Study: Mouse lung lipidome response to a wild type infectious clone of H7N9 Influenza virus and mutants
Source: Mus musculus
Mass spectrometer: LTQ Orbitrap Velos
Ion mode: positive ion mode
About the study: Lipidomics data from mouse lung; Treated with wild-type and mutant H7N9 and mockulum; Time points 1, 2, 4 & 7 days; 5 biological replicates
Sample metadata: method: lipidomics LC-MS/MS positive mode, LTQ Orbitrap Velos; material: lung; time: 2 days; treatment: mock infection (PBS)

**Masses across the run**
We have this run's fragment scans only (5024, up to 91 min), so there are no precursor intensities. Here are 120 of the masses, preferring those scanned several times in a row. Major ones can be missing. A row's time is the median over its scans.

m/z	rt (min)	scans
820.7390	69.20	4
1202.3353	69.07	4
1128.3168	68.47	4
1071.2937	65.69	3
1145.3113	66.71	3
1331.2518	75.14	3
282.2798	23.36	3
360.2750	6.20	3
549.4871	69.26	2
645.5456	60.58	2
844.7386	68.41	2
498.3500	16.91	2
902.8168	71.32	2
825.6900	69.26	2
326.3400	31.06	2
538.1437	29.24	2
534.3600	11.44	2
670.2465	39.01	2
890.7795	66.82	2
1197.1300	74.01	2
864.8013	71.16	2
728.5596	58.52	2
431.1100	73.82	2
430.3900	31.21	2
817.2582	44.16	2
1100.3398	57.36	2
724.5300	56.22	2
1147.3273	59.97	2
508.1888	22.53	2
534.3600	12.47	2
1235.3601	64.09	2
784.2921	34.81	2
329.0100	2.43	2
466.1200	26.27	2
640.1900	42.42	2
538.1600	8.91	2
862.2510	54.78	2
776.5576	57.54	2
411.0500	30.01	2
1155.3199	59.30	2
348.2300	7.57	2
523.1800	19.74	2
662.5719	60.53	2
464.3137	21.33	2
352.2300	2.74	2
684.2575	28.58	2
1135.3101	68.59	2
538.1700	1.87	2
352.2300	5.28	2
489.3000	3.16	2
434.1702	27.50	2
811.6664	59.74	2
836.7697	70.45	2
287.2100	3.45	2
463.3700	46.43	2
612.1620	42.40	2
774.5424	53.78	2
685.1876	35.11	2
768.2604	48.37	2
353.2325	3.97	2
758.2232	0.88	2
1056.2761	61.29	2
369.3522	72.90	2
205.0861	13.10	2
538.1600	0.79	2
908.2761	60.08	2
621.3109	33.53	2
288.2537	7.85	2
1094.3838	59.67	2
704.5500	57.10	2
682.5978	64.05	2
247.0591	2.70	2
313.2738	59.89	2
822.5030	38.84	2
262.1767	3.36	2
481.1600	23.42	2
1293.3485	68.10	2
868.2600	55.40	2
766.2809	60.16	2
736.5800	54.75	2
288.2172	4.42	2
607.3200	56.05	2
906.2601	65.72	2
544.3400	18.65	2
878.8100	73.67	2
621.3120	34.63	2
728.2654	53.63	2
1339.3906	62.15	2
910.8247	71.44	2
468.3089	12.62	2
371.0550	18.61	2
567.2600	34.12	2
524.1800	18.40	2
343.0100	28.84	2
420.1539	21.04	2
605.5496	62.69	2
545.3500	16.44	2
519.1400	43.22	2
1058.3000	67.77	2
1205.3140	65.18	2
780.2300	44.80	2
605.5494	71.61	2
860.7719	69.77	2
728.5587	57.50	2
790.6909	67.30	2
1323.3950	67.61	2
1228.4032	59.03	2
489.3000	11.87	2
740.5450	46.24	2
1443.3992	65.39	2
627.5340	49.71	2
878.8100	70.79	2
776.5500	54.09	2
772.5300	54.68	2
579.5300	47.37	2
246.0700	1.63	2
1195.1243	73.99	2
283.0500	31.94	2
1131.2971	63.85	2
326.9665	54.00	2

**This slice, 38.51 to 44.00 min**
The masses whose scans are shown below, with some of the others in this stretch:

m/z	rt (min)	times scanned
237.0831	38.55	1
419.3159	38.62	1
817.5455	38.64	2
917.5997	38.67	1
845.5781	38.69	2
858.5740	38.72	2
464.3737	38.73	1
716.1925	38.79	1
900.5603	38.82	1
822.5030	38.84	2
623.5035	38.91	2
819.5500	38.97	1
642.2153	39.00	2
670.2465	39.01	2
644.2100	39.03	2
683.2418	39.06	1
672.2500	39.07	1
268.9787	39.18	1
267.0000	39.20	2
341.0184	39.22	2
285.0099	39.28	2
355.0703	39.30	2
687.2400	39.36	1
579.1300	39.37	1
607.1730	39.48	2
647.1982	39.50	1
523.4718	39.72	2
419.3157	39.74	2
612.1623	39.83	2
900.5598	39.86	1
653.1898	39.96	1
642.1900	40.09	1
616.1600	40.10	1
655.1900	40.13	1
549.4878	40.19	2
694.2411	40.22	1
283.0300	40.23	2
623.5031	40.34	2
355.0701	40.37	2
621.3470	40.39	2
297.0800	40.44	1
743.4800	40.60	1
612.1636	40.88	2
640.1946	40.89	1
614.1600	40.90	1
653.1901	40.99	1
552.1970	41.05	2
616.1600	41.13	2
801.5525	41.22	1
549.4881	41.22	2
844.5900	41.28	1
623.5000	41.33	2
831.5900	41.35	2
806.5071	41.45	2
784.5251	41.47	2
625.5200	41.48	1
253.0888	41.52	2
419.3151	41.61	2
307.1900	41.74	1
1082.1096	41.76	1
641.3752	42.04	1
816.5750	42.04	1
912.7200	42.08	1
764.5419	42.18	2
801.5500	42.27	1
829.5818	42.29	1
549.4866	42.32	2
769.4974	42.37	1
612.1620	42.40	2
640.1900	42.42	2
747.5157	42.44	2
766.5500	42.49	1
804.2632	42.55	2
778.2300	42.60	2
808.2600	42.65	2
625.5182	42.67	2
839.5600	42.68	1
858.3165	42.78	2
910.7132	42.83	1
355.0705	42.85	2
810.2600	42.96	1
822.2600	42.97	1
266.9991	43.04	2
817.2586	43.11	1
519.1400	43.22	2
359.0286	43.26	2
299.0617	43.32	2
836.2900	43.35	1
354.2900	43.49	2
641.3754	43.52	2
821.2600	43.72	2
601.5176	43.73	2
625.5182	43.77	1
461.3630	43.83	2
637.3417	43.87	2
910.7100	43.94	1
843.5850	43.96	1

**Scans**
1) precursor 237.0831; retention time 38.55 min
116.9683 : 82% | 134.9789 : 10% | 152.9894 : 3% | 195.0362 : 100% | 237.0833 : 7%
Reads as inorganic or metal-containing ion.

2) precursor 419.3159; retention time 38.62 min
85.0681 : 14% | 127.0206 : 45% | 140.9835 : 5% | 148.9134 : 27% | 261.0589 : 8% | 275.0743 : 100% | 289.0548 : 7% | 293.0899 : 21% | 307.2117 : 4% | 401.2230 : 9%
Ion formula probably C26H43O4+. A better scan would help confirm this. Much of the strong signal is not assigned to this ion.

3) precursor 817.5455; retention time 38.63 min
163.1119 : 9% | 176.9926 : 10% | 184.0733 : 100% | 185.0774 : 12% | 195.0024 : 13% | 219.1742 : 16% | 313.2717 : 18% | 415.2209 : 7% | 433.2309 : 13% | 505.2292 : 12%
Small ions: 163.1119 C11H15O+. No formula scored well. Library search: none.

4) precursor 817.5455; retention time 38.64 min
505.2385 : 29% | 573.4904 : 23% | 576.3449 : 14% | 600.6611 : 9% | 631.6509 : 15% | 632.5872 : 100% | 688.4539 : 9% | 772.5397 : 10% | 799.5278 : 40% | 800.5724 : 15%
Ion formula probably C48H73N4O7+. This ion alone may not settle the call. Much of the strong signal is not assigned to this ion.

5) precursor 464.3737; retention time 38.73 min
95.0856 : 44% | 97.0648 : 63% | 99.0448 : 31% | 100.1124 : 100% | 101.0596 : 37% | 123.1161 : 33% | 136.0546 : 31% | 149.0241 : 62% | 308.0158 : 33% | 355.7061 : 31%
Fragment formulas: 149.0241 C8H5O3+, 123.1161 C9H15+, 101.0596 C5H9O2+, 100.1124 C6H14N+, 97.0648 C6H9O+, 95.0856 C7H11+. Ion formula probably C28H50NO4+.

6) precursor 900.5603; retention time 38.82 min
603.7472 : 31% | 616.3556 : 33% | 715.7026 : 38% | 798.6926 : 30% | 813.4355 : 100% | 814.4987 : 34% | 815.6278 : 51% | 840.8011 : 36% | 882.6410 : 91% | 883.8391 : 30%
Ion formula probably C47H83NO13P+. This ion alone may not settle the call. Much of the strong signal is not assigned to this ion.

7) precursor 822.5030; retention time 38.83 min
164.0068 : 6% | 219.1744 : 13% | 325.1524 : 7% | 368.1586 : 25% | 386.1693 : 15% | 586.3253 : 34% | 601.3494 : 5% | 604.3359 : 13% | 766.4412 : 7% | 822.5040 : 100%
Mass differences fit C4H8 to 766.4412. Assigned ions: 766.4412 C44H61N3NaO7+, 604.3359 C33H47N3NaO6+, 586.3253 C33H45N3NaO5+, 386.1693 C18H25N3NaO5+, 368.1586 C18H23N3NaO4+, 219.1744 C15H23O+. C48H69N3NaO7+; most likely C48H69N3O7 as [M+Na]+. No structure assigned.
Candidates for C48H69N3O7 [M+Na]+, with the chance of each: CC(C)(C)c1cc(Cn2c(=O)n(Cc3cc(C(C)(C)C)c(O)c(C(C)(C)C)c3)c(=O)n(Cc3cc(C(C)(C)C)c(O)c(C(C)(C)CO)c3)c2=O)cc(C(C)(C)C)c1O (in silico), p=0.07; CC(C)(C)c1cc(Cn2c(=O)n(Cc3cc(C(C)(C)C)c(O)c(C(C)(C)C)c3)c(=O)n(C(O)c3cc(C(C)(C)C)c(O)c(C(C)(C)C)c3)c2=O)cc(C(C)(C)C)c1O (in silico), p=0.04; CC(C)(C)c1cc(Cn2c(=O)n(Cc3cc(C(C)(C)C)c(O)c(C(C)(C)C)c3)c(=O)n(Cc3cc(C(C)(C)C)c(O)c(C(C)(C)C)c3O)c2=O)cc(C(C)(C)C)c1O (in silico), p=0.04; something else, p=0.85

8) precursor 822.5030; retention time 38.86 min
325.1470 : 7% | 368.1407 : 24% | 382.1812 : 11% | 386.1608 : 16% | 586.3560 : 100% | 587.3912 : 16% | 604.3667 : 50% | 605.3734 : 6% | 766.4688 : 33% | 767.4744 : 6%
C48H69N3NaO7+; most likely C48H69N3O7 as [M+Na]+. No structure assigned. A better scan would help confirm this.
Candidates for C48H69N3O7 [M+Na]+, with the chance of each: CC(C)(C)c1cc(Cn2c(=O)n(Cc3cc(C(C)(C)C)c(O)c(C(C)(C)C)c3)c(=O)n(Cc3cc(C(C)(C)C)c(O)c(C(C)(C)CO)c3)c2=O)cc(C(C)(C)C)c1O (in silico), p=0.05; CC(C)(C)c1cc(Cn2c(=O)n(Cc3cc(C(C)(C)C)c(O)c(C(C)(C)C)c3)c(=O)n(C(O)c3cc(C(C)(C)C)c(O)c(C(C)(C)C)c3)c2=O)cc(C(C)(C)C)c1O (in silico), p=0.03; CC(C)(C)c1cc(Cn2c(=O)n(Cc3cc(C(C)(C)C)c(O)c(C(C)(C)C)c3)c(=O)n(Cc3cc(C(C)(C)C)c(O)c(C(C)(C)C)c3O)c2=O)cc(C(C)(C)C)c1O (in silico), p=0.03; something else, p=0.89

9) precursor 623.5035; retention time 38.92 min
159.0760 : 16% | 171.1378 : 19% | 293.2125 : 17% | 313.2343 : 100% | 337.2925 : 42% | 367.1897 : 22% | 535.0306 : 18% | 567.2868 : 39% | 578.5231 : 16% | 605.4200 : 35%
Ion formula C41H67O4+; adduct and structure open. A better scan would help confirm this. Much of the strong signal is not assigned to this ion.

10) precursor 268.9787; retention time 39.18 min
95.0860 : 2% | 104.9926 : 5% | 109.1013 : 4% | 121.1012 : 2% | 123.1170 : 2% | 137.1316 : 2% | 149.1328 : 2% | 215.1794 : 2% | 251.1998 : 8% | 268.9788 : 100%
No formula scored well. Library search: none.

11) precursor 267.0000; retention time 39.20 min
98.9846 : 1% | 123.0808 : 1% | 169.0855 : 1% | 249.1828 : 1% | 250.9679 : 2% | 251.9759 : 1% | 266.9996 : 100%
Reads as inorganic or metal-containing ion. A better scan would help confirm this.

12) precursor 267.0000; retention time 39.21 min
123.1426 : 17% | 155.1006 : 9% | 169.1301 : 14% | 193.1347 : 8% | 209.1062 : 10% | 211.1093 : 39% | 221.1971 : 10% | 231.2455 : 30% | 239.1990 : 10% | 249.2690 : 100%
Reads as inorganic or metal-containing ion. A better scan would help confirm this.

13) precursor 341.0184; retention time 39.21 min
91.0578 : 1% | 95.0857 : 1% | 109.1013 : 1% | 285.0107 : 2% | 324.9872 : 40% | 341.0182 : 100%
Formula candidates: C14H14ClN2O2S2+, score 0.20. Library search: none.

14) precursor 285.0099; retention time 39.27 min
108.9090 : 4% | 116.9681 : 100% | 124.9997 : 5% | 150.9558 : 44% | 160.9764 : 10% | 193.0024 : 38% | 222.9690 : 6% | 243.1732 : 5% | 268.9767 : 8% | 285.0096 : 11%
Reads as inorganic or metal-containing ion.

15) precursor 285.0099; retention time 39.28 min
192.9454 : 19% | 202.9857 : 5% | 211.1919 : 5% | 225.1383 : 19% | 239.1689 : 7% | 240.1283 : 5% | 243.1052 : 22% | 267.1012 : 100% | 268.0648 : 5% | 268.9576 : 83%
Reads as inorganic or metal-containing ion. A better scan would help confirm this.

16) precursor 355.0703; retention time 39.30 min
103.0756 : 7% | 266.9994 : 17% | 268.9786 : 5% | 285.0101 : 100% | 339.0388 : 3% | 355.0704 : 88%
Reads as siloxane background ion.

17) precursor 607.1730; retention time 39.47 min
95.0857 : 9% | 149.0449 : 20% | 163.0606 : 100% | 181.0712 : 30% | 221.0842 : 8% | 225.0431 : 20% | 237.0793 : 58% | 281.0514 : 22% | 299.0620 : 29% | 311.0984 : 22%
Small ions: 163.0606 C6H11O5+, 149.0449 C5H9O5+, 95.0857 C7H11+. No formula scored well. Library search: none.

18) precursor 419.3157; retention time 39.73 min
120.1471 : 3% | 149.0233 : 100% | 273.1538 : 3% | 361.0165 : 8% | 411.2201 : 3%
C26H43O4+; most likely C26H42O4 as [M+H]+. No structure assigned.
Candidates for C26H42O4 [M+H]+, with the chance of each: Diisononyl phthalate, CC(C)CCCCCCOC(=O)c1ccccc1C(=O)OCCCCCCC(C)C, p=0.27; Octyl decyl phthalate, CCCCCCCCCCOC(=O)c1ccccc1C(=O)OCCCCCCCC, p=0.07; 2-O-(5-methylhexyl) 1-O-undecyl benzene-1,2-dicarboxylate, CCCCCCCCCCCOC(=O)c1ccccc1C(=O)OCCCCC(C)C, p=0.05; 1-O-dodecyl 2-O-(4-methylpentyl) benzene-1,2-dicarboxylate, CCCCCCCCCCCCOC(=O)c1ccccc1C(=O)OCCCC(C)C, p=0.05; Dinonyl phthalate, CCCCCCCCCOC(=O)c1ccccc1C(=O)OCCCCCCCCC, p=0.05; something else, p=0.51

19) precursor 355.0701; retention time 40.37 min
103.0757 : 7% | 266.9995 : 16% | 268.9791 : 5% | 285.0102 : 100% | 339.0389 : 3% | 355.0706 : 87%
Reads as siloxane background ion.

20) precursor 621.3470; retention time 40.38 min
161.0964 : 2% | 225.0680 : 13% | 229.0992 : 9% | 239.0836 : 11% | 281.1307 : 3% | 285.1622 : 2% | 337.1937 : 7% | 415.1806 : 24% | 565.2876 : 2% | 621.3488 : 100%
Formula candidates: C34H55O6P2+, score 0.55. Top candidate: [M+H]+ of C34H54O6P2. If C34H55O6P2+: fragments: 415.1806 C20H33O5P2+, 239.0836 C12H16O3P+, 229.0992 C11H18O3P+, 225.0680 C11H14O3P+. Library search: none.

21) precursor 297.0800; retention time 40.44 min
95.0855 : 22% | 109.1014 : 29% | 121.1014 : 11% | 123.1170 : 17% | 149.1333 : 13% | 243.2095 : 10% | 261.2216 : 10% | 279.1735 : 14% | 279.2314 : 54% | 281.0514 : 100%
Small ions: 123.1170 C9H15+, 121.1014 C9H13+, 109.1014 C8H13+, 95.0855 C7H11+. No formula scored well. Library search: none.

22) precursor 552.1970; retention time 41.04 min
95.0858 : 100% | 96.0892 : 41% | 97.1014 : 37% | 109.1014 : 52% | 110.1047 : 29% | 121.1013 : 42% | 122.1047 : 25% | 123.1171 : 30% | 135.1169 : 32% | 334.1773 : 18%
Small ions: 135.1169 C10H15+, 121.1013 C9H13+, 109.1014 C8H13+, 97.1014 C7H13+, 95.0858 C7H11+. No formula scored well. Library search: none.

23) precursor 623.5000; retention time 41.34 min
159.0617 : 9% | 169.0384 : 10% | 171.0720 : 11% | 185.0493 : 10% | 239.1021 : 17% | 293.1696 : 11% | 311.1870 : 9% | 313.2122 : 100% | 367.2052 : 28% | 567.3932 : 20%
Ion formula C39H68NaO4+; adduct and structure open. This ion alone may not settle the call.

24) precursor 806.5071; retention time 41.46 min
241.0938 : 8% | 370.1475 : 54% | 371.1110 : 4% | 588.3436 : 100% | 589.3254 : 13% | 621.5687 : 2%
C48H69N3NaO6+; most likely C48H69N3O6 as [M+Na]+. No structure assigned. A better scan would help confirm this.

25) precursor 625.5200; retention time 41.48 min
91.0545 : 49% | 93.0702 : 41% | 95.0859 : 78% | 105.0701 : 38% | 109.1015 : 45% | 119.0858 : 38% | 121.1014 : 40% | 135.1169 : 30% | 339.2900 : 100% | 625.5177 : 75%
C41H69O4+; most likely C41H70O5 as [M+H-H2O]+. No structure assigned.

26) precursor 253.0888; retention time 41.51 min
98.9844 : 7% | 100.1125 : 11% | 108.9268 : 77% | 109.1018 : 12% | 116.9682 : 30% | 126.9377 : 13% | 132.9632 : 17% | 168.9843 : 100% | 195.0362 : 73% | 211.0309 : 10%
Small ions: 109.1018 C8H13+. No formula scored well. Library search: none.

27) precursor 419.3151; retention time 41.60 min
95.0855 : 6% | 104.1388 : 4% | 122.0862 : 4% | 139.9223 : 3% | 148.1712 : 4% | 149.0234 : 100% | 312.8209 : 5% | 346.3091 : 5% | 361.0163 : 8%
Assigned product ions: 149.0234 C8H5O3+, 95.0855 C7H11+. C26H43O4+; most likely C26H42O4 as [M+H]+. No structure assigned.
Candidates for C26H42O4 [M+H]+, with the chance of each: Diisononyl phthalate, CC(C)CCCCCCOC(=O)c1ccccc1C(=O)OCCCCCCC(C)C, p=0.18; Octyl decyl phthalate, CCCCCCCCCCOC(=O)c1ccccc1C(=O)OCCCCCCCC, p=0.05; 1-O-dodecyl 2-O-(4-methylpentyl) benzene-1,2-dicarboxylate, CCCCCCCCCCCCOC(=O)c1ccccc1C(=O)OCCCC(C)C, p=0.03; Dinonyl phthalate, CCCCCCCCCOC(=O)c1ccccc1C(=O)OCCCCCCCCC, p=0.03; something else, p=0.71

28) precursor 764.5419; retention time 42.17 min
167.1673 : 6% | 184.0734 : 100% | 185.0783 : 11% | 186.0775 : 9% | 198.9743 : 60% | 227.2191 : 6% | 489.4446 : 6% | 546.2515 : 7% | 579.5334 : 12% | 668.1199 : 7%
Fragments: 579.5334 C37H71O4+, 184.0734 C5H15NO4P+. Likely the lipid PS 34:0 (C40H78NO10P, [M+H]+).

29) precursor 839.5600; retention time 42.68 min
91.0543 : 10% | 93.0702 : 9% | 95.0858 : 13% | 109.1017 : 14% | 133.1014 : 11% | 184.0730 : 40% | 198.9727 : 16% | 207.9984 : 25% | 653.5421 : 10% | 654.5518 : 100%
Small ions: 133.1014 C10H13+, 109.1017 C8H13+, 95.0858 C7H11+, 93.0702 C7H9+, 91.0543 C7H7+. No formula scored well. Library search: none.

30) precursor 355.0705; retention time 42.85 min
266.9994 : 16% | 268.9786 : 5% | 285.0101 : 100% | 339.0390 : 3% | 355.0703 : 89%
Reads as siloxane background ion.

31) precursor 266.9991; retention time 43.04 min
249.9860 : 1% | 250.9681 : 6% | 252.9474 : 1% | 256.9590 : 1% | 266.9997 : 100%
Reads as inorganic or metal-containing ion. A better scan would help confirm this.

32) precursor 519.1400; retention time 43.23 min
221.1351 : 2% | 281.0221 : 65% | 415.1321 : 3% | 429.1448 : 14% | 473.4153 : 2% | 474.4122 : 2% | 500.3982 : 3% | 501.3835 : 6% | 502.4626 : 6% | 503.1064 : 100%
Reads as siloxane background ion. A better scan would help confirm this.

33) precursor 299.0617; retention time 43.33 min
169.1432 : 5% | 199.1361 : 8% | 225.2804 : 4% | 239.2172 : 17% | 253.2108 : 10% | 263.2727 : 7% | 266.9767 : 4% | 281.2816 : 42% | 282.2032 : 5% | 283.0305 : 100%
Ion formula probably C13H16ClN2O2S+.

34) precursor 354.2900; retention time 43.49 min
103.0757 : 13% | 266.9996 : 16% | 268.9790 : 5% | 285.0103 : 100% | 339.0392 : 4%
Reads as siloxane background ion.

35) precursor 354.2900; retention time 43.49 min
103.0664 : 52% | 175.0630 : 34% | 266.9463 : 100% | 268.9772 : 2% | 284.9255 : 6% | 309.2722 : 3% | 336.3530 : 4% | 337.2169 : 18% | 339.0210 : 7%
Reads as siloxane background ion. A better scan would help confirm this.

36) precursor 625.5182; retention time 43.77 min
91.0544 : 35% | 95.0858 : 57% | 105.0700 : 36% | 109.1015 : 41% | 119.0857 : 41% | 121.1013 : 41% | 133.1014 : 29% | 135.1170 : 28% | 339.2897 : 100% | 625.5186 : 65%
Fragment formulas: 339.2897 C21H39O3+, 119.0857 C9H11+, 95.0858 C7H11+. C41H69O4+; most likely C41H70O5 as [M+H-H2O]+. No structure assigned.

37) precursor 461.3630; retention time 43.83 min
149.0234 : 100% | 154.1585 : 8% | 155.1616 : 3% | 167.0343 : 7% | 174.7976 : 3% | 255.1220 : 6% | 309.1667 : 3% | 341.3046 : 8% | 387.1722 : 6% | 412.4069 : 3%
C29H49O4+; most likely C29H48O4 as [M+H]+. No structure assigned. Class: Benzene and substituted derivatives. A better scan would help confirm this.
Candidates for C29H48O4 [M+H]+, with the chance of each: 1-O-decyl 2-O-undecyl benzene-1,2-dicarboxylate, CCCCCCCCCCCOC(=O)c1ccccc1C(=O)OCCCCCCCCCC, p=0.16; 2-henicosoxycarbonylbenzoic acid, CCCCCCCCCCCCCCCCCCCCCOC(=O)c1ccccc1C(=O)O, p=0.06; 1-O-decyl 2-O-(9-methyldecyl) benzene-1,2-dicarboxylate, CCCCCCCCCCOC(=O)c1ccccc1C(=O)OCCCCCCCCC(C)C, p=0.03; something else, p=0.75

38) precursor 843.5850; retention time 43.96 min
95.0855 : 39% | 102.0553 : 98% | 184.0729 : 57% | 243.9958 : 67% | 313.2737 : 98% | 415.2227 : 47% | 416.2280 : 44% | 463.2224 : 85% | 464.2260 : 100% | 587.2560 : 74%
Small ions: 102.0553 C4H8NO2+, 95.0855 C7H11+. No formula scored well. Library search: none.

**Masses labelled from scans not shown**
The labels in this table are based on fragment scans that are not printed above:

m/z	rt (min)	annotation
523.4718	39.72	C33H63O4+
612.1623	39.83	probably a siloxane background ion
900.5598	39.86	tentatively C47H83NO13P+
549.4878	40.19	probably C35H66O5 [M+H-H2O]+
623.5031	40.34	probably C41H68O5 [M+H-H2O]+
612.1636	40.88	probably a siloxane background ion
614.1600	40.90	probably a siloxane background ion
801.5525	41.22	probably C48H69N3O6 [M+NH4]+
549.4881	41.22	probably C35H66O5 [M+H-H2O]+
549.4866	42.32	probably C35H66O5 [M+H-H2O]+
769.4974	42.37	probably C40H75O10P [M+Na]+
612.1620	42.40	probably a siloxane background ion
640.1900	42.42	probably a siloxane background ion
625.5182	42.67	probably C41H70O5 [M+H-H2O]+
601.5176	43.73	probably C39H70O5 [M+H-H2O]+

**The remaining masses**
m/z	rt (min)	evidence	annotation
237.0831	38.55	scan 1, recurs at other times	probably an inorganic or metal-containing ion (perhaps background, or a peak's tail)
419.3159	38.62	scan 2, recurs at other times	tentatively C26H43O4+ (the spectrum may be mixed) (perhaps background, or a peak's tail)
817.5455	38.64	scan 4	tentatively C48H73N4O7+ (the spectrum may be mixed)
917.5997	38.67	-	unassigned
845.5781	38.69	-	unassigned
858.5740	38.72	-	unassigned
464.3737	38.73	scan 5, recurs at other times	tentatively C28H50NO4+ (perhaps background, or a peak's tail)
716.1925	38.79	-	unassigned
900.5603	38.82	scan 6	tentatively C47H83NO13P+ (the spectrum may be mixed)
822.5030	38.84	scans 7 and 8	probably C48H69N3O7 [M+Na]+
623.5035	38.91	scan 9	probably C41H67O4+ (the spectrum may be mixed)
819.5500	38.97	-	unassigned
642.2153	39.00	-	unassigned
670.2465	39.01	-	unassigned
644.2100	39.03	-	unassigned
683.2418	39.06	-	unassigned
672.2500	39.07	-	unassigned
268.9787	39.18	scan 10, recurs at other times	unassigned (perhaps background, or a peak's tail)
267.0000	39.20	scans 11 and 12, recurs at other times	probably an inorganic or metal-containing ion (perhaps background, or a peak's tail)
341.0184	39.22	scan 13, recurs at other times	unassigned (perhaps background, or a peak's tail)
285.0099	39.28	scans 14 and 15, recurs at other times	probably an inorganic or metal-containing ion (perhaps background, or a peak's tail)
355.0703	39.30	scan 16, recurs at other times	probably a siloxane background ion (perhaps background, or a peak's tail)
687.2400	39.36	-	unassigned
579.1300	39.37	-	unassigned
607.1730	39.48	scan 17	unassigned
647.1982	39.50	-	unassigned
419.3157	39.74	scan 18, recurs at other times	probably C26H42O4 [M+H]+ (perhaps background, or a peak's tail)
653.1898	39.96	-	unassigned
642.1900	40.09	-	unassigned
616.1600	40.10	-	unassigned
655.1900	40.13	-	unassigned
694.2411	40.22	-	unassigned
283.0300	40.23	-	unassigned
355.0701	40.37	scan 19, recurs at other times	probably a siloxane background ion (perhaps background, or a peak's tail)
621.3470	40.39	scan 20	unassigned
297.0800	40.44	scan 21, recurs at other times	unassigned (perhaps background, or a peak's tail)
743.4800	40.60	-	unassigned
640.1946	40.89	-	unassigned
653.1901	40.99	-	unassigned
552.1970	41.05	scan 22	unassigned
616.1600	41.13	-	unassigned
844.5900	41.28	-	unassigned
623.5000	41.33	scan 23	probably C39H68NaO4+
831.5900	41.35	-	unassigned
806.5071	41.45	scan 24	probably C48H69N3O6 [M+Na]+
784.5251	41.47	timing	probably [M+H]+ of the molecule that gives 806.5071 (C48H69N3O6)
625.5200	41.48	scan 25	probably C41H70O5 [M+H-H2O]+
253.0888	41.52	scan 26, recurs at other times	unassigned (perhaps background, or a peak's tail)
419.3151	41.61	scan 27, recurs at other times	probably C26H42O4 [M+H]+ (perhaps background, or a peak's tail)
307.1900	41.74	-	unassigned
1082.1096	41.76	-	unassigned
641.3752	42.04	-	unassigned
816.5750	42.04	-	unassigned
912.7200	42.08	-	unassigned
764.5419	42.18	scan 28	likely PS 34:0, C40H78NO10P [M+H]+
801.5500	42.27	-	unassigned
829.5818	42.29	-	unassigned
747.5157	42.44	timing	probably [M+H]+ of the molecule that gives 769.4974 (C40H75O10P)
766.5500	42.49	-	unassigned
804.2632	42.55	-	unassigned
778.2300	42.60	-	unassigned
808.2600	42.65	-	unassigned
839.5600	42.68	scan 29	unassigned
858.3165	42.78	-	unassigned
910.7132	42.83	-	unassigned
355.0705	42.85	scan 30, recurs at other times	probably a siloxane background ion (perhaps background, or a peak's tail)
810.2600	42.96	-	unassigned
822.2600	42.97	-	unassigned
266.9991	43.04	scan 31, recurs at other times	probably an inorganic or metal-containing ion (perhaps background, or a peak's tail)
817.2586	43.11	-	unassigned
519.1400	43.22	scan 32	probably a siloxane background ion
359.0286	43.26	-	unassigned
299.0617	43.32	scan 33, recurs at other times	tentatively C13H16ClN2O2S+ (perhaps background, or a peak's tail)
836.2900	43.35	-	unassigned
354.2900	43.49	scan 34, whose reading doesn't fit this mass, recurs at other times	unassigned (perhaps background, or a peak's tail)
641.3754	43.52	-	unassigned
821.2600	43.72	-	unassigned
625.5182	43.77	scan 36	probably C41H70O5 [M+H-H2O]+
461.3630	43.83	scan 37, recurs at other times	probably C29H48O4 [M+H]+ (perhaps background, or a peak's tail)
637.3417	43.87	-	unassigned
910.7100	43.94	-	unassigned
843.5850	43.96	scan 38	unassigned

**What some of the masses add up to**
- At 41.45 min, 2 masses probably come from one molecule, C48H69N3O6: 806.5071 [M+Na]+ and 784.5251 [M+H]+.
- At 42.37 min, 2 masses probably come from one molecule, C40H75O10P: 769.4974 [M+Na]+ and 747.5157 [M+H]+.